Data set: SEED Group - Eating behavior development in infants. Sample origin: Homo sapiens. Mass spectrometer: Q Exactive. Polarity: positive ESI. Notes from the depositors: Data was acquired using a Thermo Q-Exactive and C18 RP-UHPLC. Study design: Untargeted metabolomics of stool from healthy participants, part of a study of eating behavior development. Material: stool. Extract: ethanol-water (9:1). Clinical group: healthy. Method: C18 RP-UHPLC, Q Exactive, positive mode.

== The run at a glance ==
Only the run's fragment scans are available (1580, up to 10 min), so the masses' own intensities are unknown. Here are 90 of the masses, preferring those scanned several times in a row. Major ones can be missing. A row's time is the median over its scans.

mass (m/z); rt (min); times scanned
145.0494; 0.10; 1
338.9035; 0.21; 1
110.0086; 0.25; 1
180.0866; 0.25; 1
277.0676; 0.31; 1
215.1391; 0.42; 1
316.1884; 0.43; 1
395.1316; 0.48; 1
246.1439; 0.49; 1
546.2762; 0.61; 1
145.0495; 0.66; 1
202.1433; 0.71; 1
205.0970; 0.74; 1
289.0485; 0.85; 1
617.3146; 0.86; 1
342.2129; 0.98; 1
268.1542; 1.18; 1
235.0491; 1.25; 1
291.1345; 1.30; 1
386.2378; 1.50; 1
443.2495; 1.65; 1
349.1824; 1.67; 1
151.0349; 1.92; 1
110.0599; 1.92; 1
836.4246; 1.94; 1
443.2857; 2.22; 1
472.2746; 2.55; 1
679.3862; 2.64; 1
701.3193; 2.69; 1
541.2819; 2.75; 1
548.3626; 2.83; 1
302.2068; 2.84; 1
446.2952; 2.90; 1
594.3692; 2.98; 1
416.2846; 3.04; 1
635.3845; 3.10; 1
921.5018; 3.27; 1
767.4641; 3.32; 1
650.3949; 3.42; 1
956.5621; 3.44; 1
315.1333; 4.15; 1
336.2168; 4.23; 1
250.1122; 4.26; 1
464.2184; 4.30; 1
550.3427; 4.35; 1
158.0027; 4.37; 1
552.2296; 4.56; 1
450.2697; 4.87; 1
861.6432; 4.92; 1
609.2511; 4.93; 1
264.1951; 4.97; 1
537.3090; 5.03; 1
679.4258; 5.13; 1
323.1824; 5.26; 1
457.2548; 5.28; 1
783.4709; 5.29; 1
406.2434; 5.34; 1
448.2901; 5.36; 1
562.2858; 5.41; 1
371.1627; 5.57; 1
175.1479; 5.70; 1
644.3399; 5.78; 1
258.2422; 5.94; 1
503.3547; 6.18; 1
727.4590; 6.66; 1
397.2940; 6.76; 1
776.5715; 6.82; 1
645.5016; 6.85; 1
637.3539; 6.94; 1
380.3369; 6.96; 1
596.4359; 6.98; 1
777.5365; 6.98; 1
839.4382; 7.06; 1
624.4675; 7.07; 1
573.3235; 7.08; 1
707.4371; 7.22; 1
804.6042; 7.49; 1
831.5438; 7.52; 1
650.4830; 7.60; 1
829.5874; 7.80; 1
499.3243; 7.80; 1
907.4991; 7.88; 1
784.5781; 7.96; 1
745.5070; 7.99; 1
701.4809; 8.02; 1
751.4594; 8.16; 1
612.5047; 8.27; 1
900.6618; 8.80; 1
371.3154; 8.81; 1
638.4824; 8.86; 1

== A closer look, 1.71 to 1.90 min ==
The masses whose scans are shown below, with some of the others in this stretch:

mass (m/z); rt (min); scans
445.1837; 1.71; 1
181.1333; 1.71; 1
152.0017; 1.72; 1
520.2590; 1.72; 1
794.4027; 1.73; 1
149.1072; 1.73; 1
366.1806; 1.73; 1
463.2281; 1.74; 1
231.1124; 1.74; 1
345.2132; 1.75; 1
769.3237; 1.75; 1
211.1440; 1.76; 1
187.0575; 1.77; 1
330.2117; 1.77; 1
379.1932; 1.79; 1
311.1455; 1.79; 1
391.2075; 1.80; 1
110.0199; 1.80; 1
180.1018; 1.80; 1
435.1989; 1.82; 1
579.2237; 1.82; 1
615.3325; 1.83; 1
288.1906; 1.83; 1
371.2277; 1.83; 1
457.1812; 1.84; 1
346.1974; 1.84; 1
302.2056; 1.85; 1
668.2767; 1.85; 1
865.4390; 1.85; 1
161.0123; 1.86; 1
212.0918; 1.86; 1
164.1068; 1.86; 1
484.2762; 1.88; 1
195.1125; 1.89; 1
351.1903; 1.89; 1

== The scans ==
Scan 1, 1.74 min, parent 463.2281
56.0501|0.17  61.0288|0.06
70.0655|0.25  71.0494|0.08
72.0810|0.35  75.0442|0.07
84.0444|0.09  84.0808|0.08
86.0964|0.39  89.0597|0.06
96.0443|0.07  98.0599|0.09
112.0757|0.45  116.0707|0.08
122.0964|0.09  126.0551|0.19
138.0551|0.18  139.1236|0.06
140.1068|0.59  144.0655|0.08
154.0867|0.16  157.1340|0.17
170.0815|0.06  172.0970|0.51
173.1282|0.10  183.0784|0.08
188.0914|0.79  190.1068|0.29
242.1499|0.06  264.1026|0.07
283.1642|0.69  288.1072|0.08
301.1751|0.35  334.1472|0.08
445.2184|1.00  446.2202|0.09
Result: Best ion formula, uncertain: C20H35N2O10+.

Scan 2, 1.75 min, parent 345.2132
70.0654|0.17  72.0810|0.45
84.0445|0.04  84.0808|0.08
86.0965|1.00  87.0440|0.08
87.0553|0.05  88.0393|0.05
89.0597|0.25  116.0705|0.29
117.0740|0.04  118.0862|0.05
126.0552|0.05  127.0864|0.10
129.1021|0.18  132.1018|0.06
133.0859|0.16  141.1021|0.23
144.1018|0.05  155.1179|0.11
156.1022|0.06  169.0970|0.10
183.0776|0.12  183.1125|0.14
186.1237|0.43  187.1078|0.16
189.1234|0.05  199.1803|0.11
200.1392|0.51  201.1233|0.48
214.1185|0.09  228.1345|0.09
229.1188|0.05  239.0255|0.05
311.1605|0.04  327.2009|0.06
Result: Likely formula C15H28N4O5 ([M+H]+, ion C15H29N4O5+).

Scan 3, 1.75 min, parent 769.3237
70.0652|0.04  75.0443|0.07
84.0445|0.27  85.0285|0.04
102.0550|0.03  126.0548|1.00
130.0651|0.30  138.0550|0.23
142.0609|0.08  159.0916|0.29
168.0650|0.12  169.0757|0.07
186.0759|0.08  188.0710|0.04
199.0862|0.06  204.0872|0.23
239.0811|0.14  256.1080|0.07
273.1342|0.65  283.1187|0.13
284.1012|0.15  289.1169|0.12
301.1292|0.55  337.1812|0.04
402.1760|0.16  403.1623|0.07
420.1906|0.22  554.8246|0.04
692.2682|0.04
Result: Best ion formula, uncertain: C33H49N6O15+.

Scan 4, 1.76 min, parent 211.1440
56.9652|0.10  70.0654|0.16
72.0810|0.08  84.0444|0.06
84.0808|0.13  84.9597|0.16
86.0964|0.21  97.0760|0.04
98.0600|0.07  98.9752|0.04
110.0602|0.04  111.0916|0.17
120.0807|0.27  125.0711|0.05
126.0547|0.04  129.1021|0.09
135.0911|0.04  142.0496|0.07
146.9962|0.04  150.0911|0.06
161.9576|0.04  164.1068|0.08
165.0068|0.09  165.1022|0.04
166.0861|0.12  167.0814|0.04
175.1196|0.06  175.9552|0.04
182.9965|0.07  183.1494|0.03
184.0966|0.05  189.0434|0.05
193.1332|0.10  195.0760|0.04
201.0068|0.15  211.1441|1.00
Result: The ion is C11H19N2O2+.

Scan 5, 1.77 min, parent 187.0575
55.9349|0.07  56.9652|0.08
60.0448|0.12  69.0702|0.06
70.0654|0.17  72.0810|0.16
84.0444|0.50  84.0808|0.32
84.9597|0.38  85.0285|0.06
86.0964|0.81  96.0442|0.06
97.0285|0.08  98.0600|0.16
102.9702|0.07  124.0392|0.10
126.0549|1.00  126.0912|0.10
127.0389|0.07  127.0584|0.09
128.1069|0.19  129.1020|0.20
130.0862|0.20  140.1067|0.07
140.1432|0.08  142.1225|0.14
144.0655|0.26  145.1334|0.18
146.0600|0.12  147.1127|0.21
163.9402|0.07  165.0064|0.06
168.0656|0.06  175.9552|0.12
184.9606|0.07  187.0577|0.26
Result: Fragments with one fitting formula: 96.0442 C5H6NO+, 84.0444 C4H6NO+. Possible markers: 84.0444 (glutamate or glutamine fragment).

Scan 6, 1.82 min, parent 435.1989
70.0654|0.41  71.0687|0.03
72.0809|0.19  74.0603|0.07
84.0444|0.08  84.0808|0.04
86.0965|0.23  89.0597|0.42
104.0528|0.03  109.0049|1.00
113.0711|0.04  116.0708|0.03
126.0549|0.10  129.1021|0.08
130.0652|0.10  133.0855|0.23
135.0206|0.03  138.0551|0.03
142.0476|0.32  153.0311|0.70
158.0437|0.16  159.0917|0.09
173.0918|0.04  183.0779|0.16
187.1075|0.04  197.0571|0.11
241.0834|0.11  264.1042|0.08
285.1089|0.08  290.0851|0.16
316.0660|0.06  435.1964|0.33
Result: Fragments with one fitting formula: 130.0652 C9H8N+, 89.0597 C4H9O2+, 86.0965 C5H12N+, 72.0809 C4H10N+, 70.0654 C4H8N+. Possible markers: 89.0597 (polyethylene glycol unit), 86.0965 (leucine or isoleucine immonium), 70.0654 (proline immonium).

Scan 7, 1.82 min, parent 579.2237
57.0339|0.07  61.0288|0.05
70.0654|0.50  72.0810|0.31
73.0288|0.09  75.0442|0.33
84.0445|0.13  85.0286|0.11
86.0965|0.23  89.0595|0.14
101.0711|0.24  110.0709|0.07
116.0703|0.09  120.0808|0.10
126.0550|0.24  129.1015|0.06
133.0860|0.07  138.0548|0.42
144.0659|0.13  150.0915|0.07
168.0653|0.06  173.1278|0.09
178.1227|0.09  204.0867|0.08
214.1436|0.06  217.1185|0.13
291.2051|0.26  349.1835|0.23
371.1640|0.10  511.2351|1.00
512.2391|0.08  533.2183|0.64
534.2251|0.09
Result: Tentative formulas, best first: C33H31N4O6+ 0.14. Precursor loses CH2O2 to 533.2183. Fragments with one fitting formula: 138.0548 C7H8NO2+, 101.0711 C4H9N2O+, 75.0442 C3H7O2+, 72.0810 C4H10N+, 70.0654 C4H8N+. Possible markers: 70.0654 (proline immonium).

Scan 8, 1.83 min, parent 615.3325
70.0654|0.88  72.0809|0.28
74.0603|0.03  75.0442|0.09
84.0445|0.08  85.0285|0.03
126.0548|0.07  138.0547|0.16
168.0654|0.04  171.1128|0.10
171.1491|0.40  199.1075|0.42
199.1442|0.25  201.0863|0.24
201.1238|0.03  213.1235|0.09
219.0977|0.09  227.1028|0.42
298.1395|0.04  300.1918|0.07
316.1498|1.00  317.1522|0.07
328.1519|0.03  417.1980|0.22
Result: Fragments with one fitting formula: 171.1491 C9H19N2O+, 171.1128 C8H15N2O2+, 138.0547 C7H8NO2+, 72.0809 C4H10N+, 70.0654 C4H8N+. Possible markers: 70.0654 (proline immonium).

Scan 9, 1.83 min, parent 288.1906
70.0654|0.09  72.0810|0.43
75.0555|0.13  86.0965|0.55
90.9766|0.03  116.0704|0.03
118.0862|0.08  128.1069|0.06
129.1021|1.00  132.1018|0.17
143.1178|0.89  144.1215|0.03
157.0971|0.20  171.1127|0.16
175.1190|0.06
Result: Likely formula C13H25N3O4 ([M+H]+, ion C13H26N3O4+).
Possible structures for C13H25N3O4 [M+H]+ (probability):
- Gly-Ile-Val, CCC(C)C(NC(=O)CN)C(=O)NC(C(=O)O)C(C)C, p=0.07
- Gly-Val-Ile, CCC(C)C(NC(=O)C(NC(=O)CN)C(C)C)C(=O)O, p=0.06
- none of these, p=0.87

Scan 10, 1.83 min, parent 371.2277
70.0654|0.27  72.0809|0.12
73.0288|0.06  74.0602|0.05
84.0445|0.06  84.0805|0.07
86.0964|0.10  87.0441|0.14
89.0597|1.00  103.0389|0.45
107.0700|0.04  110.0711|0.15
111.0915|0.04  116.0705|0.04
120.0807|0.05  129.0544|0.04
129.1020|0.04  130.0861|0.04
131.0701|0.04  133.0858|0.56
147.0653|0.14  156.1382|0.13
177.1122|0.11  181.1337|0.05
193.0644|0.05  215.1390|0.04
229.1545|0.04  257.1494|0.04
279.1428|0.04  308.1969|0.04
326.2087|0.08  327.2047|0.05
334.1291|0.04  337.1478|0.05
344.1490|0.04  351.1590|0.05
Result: Tentative formulas, best first: C17H31N4O5+ 0.15. Fragments with one fitting formula: 147.0653 C6H11O4+, 110.0711 C5H8N3+, 103.0389 C4H7O3+, 89.0597 C4H9O2+, 70.0654 C4H8N+. Possible markers: 89.0597 (polyethylene glycol unit), 70.0654 (proline immonium).

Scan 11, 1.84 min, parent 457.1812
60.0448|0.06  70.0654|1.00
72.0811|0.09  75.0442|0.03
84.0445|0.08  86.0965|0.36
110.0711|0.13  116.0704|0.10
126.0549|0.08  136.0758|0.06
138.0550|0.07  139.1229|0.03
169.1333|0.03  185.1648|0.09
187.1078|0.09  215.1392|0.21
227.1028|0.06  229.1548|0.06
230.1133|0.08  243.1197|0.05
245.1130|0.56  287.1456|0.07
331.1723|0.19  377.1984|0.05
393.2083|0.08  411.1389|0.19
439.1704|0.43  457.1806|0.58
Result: Tentative formulas, best first: C20H29N2O10+ 0.73; C21H25N6O6+ 0.26. The first would be C20H28N2O10 as [M+H]+. Precursor loses H2O to 439.1704, C2H6O to 411.1389. Fragments with one fitting formula: 116.0704 C5H10NO2+, 86.0965 C5H12N+, 72.0811 C4H10N+, 70.0654 C4H8N+. Possible markers: 86.0965 (leucine or isoleucine immonium), 70.0654 (proline immonium).

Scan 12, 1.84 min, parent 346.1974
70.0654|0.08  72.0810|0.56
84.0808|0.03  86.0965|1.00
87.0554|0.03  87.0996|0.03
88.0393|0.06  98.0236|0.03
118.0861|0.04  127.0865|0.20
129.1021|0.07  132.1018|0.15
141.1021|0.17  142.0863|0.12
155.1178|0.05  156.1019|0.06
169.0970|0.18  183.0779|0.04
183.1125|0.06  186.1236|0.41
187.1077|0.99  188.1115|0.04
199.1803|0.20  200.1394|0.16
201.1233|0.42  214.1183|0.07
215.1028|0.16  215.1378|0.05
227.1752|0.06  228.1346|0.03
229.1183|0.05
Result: [M+H]+ of C15H27N3O6; a weak lead is Asp-Leu-Val, CC(C)CC(NC(=O)C(N)CC(=O)O)C(=O)NC(C(=O)O)C(C)C or something close to it.
Possible structures for C15H27N3O6 [M+H]+ (probability):
- Asp-Leu-Val, CC(C)CC(NC(=O)C(N)CC(=O)O)C(=O)NC(C(=O)O)C(C)C, p=0.08
- Asp-Ile-Val, CCC(C)C(NC(=O)C(N)CC(=O)O)C(=O)NC(C(=O)O)C(C)C, p=0.07
- none of these, p=0.85

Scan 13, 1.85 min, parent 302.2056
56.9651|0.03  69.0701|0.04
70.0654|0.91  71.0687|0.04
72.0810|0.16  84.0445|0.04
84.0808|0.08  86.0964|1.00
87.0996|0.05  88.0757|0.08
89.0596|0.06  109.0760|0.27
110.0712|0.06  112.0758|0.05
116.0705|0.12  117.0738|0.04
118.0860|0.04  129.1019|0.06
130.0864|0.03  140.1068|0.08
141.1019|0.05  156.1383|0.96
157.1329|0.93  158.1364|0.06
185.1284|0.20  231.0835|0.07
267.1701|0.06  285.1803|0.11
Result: Likely formula C14H27N3O4 ([M+H]+, ion C14H28N3O4+).
Possible structures for C14H27N3O4 [M+H]+ (probability):
- Ala-Ile-Val, CCC(C)C(NC(=O)C(C)N)C(=O)NC(C(=O)O)C(C)C, p=0.10
- Ala-Leu-Val, CC(C)CC(NC(=O)C(C)N)C(=O)NC(C(=O)O)C(C)C, p=0.05
- none of these, p=0.85

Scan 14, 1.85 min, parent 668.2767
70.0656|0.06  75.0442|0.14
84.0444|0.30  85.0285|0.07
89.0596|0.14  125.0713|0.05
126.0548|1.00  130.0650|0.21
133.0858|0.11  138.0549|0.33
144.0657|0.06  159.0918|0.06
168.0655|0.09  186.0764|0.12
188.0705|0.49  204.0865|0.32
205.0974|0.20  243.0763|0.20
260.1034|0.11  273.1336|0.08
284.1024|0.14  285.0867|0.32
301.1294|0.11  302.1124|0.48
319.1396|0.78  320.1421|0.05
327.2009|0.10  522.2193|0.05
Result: Likely formula C29H41N5O13 ([M+H]+, ion C29H42N5O13+).

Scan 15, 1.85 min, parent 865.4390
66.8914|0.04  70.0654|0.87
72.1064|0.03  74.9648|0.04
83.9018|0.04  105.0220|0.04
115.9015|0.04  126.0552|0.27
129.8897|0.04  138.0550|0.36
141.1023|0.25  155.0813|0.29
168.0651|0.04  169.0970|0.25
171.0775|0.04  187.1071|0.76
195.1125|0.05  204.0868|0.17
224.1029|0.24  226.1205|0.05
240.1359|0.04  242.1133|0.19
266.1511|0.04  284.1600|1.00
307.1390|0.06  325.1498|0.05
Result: Fragments with one fitting formula: 169.0970 C8H13N2O2+, 155.0813 C7H11N2O2+, 138.0550 C7H8NO2+, 126.0552 C6H8NO2+, 70.0654 C4H8N+. Possible markers: 70.0654 (proline immonium).

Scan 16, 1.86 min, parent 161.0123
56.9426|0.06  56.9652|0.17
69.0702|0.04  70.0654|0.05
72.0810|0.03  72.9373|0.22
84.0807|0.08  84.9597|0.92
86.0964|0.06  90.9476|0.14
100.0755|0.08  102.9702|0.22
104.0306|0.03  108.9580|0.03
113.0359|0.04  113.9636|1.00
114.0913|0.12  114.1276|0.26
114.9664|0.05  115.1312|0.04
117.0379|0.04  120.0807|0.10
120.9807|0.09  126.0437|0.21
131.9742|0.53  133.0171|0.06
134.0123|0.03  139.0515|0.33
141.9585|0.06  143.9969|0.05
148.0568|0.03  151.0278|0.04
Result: Probably not a sample metabolite as such: calcium adduct ion, CaC4H9O4+. A better scan would help confirm this.

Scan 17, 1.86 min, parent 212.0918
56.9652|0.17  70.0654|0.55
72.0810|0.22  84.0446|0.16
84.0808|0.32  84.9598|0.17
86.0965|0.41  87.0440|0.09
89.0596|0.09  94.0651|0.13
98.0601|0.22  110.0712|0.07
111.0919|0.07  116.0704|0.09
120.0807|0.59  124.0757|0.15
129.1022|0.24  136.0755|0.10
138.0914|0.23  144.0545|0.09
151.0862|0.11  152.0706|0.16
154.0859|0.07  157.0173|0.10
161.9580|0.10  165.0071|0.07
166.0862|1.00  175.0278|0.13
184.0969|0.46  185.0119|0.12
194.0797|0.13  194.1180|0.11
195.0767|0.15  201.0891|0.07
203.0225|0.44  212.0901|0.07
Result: Likely formula C10H13NO4 ([M+H]+, ion C10H14NO4+).

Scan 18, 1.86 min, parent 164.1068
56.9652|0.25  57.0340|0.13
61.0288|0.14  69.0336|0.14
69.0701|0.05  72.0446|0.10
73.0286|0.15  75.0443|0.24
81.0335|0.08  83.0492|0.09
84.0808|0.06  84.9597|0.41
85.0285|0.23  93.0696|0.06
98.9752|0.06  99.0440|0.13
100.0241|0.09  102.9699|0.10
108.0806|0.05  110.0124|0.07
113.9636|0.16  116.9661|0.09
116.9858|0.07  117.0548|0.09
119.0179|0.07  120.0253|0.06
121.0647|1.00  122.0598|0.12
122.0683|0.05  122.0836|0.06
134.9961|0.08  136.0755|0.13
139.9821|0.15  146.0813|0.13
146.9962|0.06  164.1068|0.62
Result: Likely formula C10H13NO ([M+H]+, ion C10H14NO+).

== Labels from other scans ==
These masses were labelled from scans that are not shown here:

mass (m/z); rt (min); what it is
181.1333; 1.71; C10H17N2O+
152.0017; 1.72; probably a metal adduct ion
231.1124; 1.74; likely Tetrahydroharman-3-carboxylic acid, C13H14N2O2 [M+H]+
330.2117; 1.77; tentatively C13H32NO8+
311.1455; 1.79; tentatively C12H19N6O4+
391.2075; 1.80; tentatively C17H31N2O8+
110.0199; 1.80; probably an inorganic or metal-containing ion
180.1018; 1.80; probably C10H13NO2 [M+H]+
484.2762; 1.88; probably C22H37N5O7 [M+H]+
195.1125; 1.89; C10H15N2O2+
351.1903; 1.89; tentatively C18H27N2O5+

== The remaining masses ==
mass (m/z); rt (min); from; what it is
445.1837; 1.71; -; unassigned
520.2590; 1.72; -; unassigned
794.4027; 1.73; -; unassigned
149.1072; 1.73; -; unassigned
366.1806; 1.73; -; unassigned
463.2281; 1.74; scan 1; tentatively C20H35N2O10+
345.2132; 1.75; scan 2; probably C15H28N4O5 [M+H]+
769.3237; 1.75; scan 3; tentatively C33H49N6O15+
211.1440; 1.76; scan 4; C11H19N2O2+
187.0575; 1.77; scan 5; unassigned
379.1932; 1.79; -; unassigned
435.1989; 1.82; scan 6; unassigned
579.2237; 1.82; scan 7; unassigned
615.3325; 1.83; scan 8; unassigned
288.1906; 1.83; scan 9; probably C13H25N3O4 [M+H]+
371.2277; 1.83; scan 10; unassigned
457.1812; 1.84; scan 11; unassigned
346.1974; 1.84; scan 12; tentatively Asp-Leu-Val or an isomer, C15H27N3O6 [M+H]+
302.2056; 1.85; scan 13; probably C14H27N3O4 [M+H]+
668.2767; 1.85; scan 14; probably C29H41N5O13 [M+H]+
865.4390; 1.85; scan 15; unassigned
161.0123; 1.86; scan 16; probably a calcium adduct ion
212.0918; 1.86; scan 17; probably C10H13NO4 [M+H]+
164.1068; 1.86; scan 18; probably C10H13NO [M+H]+